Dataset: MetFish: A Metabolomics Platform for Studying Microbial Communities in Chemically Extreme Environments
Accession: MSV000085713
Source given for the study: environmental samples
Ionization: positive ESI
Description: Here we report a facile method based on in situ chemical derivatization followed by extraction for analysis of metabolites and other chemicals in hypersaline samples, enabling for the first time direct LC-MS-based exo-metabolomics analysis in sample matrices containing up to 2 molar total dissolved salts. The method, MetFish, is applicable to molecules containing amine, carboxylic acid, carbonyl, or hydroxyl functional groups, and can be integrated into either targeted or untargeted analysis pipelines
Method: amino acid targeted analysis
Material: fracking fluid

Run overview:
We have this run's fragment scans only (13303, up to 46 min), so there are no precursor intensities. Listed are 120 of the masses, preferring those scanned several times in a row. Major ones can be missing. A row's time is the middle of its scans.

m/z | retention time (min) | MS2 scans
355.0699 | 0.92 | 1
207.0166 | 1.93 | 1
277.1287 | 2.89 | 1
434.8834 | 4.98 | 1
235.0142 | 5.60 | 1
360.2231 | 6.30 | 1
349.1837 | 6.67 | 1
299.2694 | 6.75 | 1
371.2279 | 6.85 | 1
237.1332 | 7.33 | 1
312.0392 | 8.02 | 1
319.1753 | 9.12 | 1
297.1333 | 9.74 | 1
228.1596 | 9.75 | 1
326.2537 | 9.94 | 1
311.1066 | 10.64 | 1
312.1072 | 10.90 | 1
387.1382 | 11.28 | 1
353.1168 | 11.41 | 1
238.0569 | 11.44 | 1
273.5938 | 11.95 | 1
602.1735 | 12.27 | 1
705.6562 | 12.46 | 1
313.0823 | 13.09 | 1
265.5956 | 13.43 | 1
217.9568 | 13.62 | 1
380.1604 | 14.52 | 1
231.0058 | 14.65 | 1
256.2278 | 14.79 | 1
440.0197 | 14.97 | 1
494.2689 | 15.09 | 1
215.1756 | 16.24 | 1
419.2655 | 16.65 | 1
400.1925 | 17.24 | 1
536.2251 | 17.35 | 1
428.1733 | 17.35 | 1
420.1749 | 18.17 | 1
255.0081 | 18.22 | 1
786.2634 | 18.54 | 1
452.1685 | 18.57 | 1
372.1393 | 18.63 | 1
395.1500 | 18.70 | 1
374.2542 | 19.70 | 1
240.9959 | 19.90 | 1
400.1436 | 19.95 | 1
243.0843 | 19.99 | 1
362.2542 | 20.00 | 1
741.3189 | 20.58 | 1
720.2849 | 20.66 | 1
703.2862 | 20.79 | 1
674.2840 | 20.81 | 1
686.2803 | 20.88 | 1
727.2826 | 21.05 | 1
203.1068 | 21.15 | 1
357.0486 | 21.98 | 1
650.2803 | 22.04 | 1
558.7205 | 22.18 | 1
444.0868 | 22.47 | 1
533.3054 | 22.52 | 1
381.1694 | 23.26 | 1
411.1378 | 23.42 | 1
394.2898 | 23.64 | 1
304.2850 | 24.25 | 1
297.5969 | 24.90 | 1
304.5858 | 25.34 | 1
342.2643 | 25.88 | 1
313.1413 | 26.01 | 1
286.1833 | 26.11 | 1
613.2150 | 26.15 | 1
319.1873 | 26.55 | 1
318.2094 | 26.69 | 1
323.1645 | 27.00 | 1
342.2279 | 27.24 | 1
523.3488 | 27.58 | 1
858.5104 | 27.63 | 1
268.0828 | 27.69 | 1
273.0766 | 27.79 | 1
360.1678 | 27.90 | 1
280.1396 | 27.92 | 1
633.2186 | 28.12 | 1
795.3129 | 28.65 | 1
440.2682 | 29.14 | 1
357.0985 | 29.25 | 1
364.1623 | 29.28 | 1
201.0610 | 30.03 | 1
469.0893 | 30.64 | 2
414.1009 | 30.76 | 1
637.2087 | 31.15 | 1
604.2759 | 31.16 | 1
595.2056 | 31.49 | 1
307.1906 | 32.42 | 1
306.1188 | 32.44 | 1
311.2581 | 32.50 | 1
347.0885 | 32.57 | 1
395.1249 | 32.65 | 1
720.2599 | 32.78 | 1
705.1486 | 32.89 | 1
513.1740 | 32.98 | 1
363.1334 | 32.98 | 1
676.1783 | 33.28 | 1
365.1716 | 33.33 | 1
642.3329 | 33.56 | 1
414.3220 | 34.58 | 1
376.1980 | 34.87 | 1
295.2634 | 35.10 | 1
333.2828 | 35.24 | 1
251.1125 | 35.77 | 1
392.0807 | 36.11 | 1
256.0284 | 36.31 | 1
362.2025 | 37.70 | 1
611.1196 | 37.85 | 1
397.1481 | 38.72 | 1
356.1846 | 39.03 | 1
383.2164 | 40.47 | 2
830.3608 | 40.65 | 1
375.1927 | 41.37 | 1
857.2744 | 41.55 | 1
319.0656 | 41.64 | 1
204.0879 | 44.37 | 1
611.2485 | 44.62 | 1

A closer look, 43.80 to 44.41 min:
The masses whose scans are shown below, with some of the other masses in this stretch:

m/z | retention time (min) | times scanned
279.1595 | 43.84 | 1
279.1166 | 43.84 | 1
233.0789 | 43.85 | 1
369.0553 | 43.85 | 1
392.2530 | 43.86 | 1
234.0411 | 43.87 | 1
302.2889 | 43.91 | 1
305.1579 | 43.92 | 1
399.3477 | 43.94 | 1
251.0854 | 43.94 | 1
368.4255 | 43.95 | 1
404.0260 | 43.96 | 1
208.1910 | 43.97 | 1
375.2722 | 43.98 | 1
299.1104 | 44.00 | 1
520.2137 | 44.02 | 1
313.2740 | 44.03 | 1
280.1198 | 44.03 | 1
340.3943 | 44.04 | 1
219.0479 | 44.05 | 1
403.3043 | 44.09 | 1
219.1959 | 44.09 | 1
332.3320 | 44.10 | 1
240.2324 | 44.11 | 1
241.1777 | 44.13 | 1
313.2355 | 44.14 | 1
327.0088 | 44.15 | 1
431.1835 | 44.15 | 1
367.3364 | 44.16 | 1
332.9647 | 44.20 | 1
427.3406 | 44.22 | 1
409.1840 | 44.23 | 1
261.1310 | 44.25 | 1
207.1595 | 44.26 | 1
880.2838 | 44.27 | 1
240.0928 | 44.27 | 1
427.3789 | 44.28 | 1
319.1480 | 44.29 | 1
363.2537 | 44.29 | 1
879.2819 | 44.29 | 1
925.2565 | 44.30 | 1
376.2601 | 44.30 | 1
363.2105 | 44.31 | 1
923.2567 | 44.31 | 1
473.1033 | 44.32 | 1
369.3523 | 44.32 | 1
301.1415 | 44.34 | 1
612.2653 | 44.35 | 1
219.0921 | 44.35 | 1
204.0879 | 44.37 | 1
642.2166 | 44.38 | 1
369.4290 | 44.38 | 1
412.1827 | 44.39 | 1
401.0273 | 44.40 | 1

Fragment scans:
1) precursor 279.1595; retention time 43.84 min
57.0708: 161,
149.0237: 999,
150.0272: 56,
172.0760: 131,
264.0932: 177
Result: [M+H]+ of C16H22O4; best candidate, uncertain: MEHP, CCCCC(CC)COC(=O)c1ccccc1C(=O)O. Confidence 0.62. Class: Benzene and substituted derivatives. This scan alone may not settle the call.
Candidates for C16H22O4 [M+H]+, with the chance of each: MEHP, CCCCC(CC)COC(=O)c1ccccc1C(=O)O (0.62); Octyl hydrogen phthalate, CCCCCCCCOC(=O)c1ccccc1C(=O)O (0.03); something else (0.35)

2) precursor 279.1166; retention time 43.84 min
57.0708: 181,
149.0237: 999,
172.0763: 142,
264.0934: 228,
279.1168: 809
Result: Likely formula C14H18N2O2S ([M+H]+, ion C14H19N2O2S+).

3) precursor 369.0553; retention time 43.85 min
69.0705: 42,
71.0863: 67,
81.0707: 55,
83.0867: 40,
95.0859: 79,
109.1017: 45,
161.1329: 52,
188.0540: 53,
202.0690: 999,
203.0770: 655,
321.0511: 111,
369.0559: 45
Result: Likely formula C19H16N2S3 ([M+H]+, ion C19H17N2S3+). Confidence 0.74. Class: Benzothiazoles.

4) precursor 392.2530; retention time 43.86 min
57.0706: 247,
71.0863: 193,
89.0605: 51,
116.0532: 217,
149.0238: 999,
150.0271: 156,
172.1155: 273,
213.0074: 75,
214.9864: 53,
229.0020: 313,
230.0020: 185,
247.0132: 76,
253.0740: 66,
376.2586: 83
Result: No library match. Formula: undetermined. Fragments with one fitting formula: 89.0605 C4H9O2+, 71.0863 C5H11+, 57.0706 C4H9+.

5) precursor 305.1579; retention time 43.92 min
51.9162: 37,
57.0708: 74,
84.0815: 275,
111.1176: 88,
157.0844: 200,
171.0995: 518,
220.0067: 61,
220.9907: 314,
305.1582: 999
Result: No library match. Formula: undetermined. Fragments with one fitting formula: 111.1176 C8H15+, 84.0815 C5H10N+, 57.0708 C4H9+. Often a marker: 84.0815 (lysine or pipecolate immonium); isomers are possible.

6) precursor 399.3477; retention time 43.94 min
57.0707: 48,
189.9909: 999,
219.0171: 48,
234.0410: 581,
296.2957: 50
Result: Ion formula probably C24H47O4+. Some main peaks are unassigned, so the spectrum may be mixed.

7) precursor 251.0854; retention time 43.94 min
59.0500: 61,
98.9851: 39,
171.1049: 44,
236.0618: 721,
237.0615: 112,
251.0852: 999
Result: Dansylamide, CN(C)c1cccc2c(S(N)(=O)=O)cccc12 or a close isomer (C12H14N2O2S, [M+H]+). Confidence 0.97. Class: Naphthalenes.
Candidates for C12H14N2O2S [M+H]+, with the chance of each: Dansylamide, CN(C)c1cccc2c(S(N)(=O)=O)cccc12 (0.48); something else (0.52)

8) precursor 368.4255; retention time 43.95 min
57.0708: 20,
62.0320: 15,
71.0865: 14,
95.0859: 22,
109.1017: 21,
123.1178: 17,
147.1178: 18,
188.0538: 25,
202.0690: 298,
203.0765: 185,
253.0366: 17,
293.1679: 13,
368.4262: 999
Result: Ion formula probably C25H54N+. This scan alone may not settle the call.

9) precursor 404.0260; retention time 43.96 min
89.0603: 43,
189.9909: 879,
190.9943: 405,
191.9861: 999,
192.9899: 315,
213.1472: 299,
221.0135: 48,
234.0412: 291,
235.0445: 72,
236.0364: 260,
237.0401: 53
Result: Ion formula probably C9H16N3O11P2+. Confidence 0.71.
Candidates for C9H15N3O11P2 [M+H]+, with the chance of each: Cytidine 5'-diphosphate, N=c1ccn(C2OC(COP(=O)(O)OP(=O)(O)O)C(O)C2O)c(O)n1 (0.11); something else (0.89)

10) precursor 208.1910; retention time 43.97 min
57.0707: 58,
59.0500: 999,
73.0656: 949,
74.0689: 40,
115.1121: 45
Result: Likely formula C10H22O3 ([M+NH4]+, ion C10H26NO3+). Confidence 0.89. Class: Organooxygen compounds.

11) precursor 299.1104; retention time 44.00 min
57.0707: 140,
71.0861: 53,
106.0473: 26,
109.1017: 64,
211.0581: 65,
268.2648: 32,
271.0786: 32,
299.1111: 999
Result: [M+Na]+ of C12H20O7; best candidate, uncertain: Triethyl citrate, CCOC(=O)CC(O)(CC(=O)OCC)C(=O)OCC. This spectrum alone may not be enough to confirm it. Confidence 0.54.
Candidates for C12H20O7 [M+Na]+, with the chance of each: Triethyl citrate, CCOC(=O)CC(O)(CC(=O)OCC)C(=O)OCC (0.54); something else (0.46)

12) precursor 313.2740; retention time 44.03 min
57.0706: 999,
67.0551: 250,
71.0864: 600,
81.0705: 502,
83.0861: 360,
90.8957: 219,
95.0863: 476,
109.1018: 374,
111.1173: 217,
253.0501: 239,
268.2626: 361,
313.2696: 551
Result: Ion formula C19H37O3+; adduct and structure open. Confidence 1.00. Class: Glycerolipids.

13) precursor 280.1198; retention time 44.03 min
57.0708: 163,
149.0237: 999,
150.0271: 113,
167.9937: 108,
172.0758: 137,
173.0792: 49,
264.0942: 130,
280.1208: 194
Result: Likely formula C14H17NO5 ([M+H]+, ion C14H18NO5+). Confidence 0.73.

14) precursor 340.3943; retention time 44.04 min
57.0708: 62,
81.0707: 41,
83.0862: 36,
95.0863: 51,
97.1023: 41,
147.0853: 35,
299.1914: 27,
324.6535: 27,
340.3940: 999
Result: Ion formula probably C23H50N+.

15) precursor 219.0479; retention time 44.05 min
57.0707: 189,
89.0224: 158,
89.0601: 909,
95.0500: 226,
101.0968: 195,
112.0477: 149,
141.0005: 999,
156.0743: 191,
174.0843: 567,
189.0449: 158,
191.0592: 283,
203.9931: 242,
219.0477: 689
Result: [M+H]+ of C12H10O2S, probably Diphenylsulfone, O=S(=O)(c1ccccc1)c1ccccc1.

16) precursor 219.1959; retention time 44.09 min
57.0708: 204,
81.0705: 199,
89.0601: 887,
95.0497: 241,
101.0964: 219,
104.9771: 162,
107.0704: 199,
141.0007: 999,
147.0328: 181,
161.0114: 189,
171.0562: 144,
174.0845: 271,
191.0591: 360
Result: Ion formula C12H27O3+; adduct and structure open.

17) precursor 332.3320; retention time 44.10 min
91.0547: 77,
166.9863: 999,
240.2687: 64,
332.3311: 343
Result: Ion formula C23H42N+; adduct and structure open. Some main peaks are unassigned, so the spectrum may be mixed.

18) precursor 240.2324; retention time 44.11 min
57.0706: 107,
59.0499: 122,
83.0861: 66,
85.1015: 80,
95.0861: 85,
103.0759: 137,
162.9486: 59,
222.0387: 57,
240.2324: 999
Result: Ion formula probably C15H30NO+. Confidence 0.59.

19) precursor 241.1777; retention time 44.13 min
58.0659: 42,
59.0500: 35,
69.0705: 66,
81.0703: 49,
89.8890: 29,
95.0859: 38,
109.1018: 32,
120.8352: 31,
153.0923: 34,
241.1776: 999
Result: Ion formula probably C12H26NaO3+. Confidence 0.65.
Candidates for C12H26O3 [M+Na]+, with the chance of each: 8,8-Dimethoxy-2,6-dimethyl-2-octanol, COC(CC(C)CCCC(C)(C)O)OC (0.49); something else (0.51)

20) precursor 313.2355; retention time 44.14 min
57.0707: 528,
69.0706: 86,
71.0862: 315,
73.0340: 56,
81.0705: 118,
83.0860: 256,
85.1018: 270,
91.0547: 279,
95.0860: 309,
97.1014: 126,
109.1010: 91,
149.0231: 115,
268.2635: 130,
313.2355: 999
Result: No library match. Ranked ion formulas (unconfirmed): C16H34NaO4+ 0.21. Fragments with one fitting formula: 95.0860 C7H11+, 91.0547 C7H7+, 85.1018 C6H13+, 71.0862 C5H11+, 57.0707 C4H9+. Often a marker: 91.0547 (benzyl or tropylium); isomers are possible.

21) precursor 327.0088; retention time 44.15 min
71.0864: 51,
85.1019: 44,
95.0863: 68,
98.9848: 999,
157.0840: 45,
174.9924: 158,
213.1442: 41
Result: Ion formula C9H19Cl3O4P+; adduct and structure open.

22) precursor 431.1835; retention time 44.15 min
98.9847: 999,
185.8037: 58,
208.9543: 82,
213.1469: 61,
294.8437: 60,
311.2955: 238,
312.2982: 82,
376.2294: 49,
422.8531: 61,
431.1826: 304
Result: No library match. Ranked ion formulas (unconfirmed): C25H28NaO5+ 0.20.

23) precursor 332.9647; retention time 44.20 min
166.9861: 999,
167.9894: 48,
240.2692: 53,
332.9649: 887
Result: Possibly a dimer of the ion at 166.9861. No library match. Ranked ion formulas (unconfirmed): C10H6FN2O6S2+ 0.56. Top candidate: [M+H]+ of C10H5FN2O6S2.

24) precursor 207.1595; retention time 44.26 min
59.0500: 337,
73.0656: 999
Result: Likely formula C10H22O4 ([M+H]+, ion C10H23O4+). Confidence 0.97. Class: Organooxygen compounds.
Candidates for C10H22O4 [M+H]+, with the chance of each: COCC(C)OCC(C)OCC(C)O (0.23); 3-[3-(3-methoxypropoxy)propoxy]propan-1-ol, COCCCOCCCOCCCO (0.05); 1-[1-(2-methoxypropoxy)propan-2-yloxy]propan-2-ol, COC(C)COCC(C)OCC(C)O (0.03); something else (0.69)

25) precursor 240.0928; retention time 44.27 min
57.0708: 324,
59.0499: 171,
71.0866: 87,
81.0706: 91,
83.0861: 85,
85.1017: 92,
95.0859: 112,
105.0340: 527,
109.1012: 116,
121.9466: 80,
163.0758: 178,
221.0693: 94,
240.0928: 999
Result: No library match. Formula: undetermined. Fragments with one fitting formula: 71.0866 C5H11+, 57.0708 C4H9+.

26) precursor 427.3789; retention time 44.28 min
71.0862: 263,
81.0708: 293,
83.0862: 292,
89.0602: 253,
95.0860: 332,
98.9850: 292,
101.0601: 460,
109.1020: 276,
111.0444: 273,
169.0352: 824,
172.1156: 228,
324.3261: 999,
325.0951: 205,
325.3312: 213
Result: Ion formula probably C26H51O4+.

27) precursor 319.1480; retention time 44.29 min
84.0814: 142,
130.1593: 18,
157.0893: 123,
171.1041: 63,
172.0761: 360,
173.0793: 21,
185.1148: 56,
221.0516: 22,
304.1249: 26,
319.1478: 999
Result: [M+H]+ of C17H22N2O2S, probably N,N-dimethyl-5-piperidin-1-ylsulfonylnaphthalen-1-amine, CN(C)c1cccc2c(S(=O)(=O)N3CCCCC3)cccc12. Confidence 0.72.
Candidates for C17H22N2O2S [M+H]+, with the chance of each: N,N-dimethyl-5-piperidin-1-ylsulfonylnaphthalen-1-amine, CN(C)c1cccc2c(S(=O)(=O)N3CCCCC3)cccc12 (0.72); something else (0.28)

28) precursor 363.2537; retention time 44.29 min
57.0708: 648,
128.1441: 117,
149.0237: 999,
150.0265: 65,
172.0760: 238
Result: Likely formula C22H34O4 ([M+H]+, ion C22H35O4+). Confidence 0.80. Class: Benzene and substituted derivatives.
Candidates for C22H34O4 [M+H]+, with the chance of each: Diisoheptyl phthalate, CC(C)CCCCOC(=O)c1ccccc1C(=O)OCCCCC(C)C (0.21); Diheptyl phthalate, CCCCCCCOC(=O)c1ccccc1C(=O)OCCCCCCC (0.17); something else (0.62)

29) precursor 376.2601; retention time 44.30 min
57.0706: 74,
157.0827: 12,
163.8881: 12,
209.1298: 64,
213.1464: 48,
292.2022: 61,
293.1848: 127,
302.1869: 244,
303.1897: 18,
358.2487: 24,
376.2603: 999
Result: [M+H]+ of C21H33N3O3, probably CC(C)(C)C(=O)Nc1cc(NC(=O)C(C)(C)C)cc(NC(=O)C(C)(C)C)c1. Confidence 0.76. Class: Benzene and substituted derivatives.
Candidates for C21H33N3O3 [M+H]+, with the chance of each: CC(C)(C)C(=O)Nc1cc(NC(=O)C(C)(C)C)cc(NC(=O)C(C)(C)C)c1 (0.76); something else (0.24)

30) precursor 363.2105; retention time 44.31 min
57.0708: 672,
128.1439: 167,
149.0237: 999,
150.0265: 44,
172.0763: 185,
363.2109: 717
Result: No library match. Formula: undetermined. Fragments with one fitting formula: 128.1439 C8H18N+, 57.0708 C4H9+.

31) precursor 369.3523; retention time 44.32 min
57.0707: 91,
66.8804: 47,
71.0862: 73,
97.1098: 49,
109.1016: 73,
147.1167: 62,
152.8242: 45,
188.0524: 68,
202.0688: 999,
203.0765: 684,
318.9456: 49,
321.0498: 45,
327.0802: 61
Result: Ion formula probably C27H45+. This spectrum alone may not be enough to confirm it.

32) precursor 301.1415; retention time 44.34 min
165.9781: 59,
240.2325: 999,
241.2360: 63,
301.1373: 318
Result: Ion formula C16H22NaO4+; adduct and structure open. This ion alone may not settle the call.

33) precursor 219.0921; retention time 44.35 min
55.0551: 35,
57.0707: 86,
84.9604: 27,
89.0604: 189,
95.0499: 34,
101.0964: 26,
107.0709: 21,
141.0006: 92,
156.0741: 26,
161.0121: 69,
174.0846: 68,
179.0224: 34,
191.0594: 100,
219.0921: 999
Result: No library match. Formula: undetermined. Fragments with one fitting formula: 95.0499 C6H7O+, 89.0604 C4H9O2+, 57.0707 C4H9+, 55.0551 C4H7+. Often a marker: 89.0604 (polyethylene glycol unit); isomers are possible.

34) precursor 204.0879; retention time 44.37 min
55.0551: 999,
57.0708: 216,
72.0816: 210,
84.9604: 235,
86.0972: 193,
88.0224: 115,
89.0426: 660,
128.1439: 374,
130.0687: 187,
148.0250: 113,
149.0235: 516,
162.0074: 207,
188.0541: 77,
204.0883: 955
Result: Ion formula C9H18NS2+; adduct and structure open. Confidence 0.94.

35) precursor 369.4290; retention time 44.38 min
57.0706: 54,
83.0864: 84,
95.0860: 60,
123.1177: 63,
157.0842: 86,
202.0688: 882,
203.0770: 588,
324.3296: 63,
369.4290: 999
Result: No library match. Formula: undetermined. Fragments with one fitting formula: 123.1177 C9H15+, 95.0860 C7H11+, 83.0864 C6H11+, 57.0706 C4H9+.

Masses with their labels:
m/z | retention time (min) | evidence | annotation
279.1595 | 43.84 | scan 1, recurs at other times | tentatively MEHP, C16H22O4 [M+H]+, usually a lab contaminant (perhaps background, or a peak's tail)
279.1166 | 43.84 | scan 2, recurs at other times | probably C14H18N2O2S [M+H]+ (perhaps background, or a peak's tail)
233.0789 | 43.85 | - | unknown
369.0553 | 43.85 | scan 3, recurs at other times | probably C19H16N2S3 [M+H]+ (perhaps background, or a peak's tail)
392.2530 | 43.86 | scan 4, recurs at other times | unknown (perhaps background, or a peak's tail)
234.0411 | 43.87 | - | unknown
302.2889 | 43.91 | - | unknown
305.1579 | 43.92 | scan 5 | unknown
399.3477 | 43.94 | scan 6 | tentatively C24H47O4+ (the spectrum may be mixed)
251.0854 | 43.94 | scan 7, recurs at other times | Dansylamide or an isomer, C12H14N2O2S [M+H]+ (perhaps background, or a peak's tail)
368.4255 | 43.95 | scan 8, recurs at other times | tentatively C25H54N+ (perhaps background, or a peak's tail)
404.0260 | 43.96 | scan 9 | tentatively C9H16N3O11P2+
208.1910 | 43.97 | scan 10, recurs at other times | probably C10H22O3 [M+NH4]+ (perhaps background, or a peak's tail)
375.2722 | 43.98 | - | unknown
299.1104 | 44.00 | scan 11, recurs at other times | tentatively Triethyl citrate, C12H20O7 [M+Na]+, usually a lab contaminant (perhaps background, or a peak's tail)
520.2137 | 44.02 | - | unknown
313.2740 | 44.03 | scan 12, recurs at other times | C19H37O3+ (perhaps background, or a peak's tail)
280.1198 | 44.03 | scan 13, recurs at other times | probably C14H17NO5 [M+H]+ (perhaps background, or a peak's tail)
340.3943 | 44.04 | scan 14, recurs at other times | tentatively C23H50N+ (perhaps background, or a peak's tail)
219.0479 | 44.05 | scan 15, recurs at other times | likely Diphenylsulfone, C12H10O2S [M+H]+, usually a lab contaminant (perhaps background, or a peak's tail)
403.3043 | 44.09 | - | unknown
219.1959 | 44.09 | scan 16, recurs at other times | probably C12H27O3+ (perhaps background, or a peak's tail)
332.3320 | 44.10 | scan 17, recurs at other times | probably C23H42N+ (the spectrum may be mixed) (perhaps background, or a peak's tail)
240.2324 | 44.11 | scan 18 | tentatively C15H30NO+
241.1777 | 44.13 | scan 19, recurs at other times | tentatively C12H26NaO3+ (perhaps background, or a peak's tail)
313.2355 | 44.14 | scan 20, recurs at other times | unknown (perhaps background, or a peak's tail)
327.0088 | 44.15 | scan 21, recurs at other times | probably C9H19Cl3O4P+ (perhaps background, or a peak's tail)
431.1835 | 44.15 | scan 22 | unknown
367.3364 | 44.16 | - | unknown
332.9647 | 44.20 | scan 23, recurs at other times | unknown (perhaps background, or a peak's tail)
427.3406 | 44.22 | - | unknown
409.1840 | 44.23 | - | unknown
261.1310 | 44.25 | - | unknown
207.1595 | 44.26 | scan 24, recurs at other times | probably C10H22O4 [M+H]+ (perhaps background, or a peak's tail)
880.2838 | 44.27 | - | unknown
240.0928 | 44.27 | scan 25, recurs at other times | unknown (perhaps background, or a peak's tail)
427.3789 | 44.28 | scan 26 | tentatively C26H51O4+
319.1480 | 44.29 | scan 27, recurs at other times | likely N,N-dimethyl-5-piperidin-1-ylsulfonylnaphthalen-1-amine, C17H22N2O2S [M+H]+ (perhaps background, or a peak's tail)
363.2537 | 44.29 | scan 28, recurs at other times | probably C22H34O4 [M+H]+ (perhaps background, or a peak's tail)
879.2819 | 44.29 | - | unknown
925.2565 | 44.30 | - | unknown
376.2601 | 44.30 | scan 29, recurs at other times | likely CC(C)(C)C(=O)Nc1cc(NC(=O)C(C)(C)C)cc(NC(=O)C(C)(C)C)c1, C21H33N3O3 [M+H]+, usually a lab contaminant (perhaps background, or a peak's tail)
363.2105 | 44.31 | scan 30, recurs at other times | unknown (perhaps background, or a peak's tail)
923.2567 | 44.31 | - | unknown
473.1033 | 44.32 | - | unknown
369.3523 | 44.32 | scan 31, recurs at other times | tentatively C27H45+ (perhaps background, or a peak's tail)
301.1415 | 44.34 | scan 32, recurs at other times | probably C16H22NaO4+ (perhaps background, or a peak's tail)
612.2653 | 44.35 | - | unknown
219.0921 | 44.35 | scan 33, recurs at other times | unknown (perhaps background, or a peak's tail)
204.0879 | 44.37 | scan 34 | C9H18NS2+
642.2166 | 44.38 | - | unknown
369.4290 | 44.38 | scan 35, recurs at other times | unknown (perhaps background, or a peak's tail)
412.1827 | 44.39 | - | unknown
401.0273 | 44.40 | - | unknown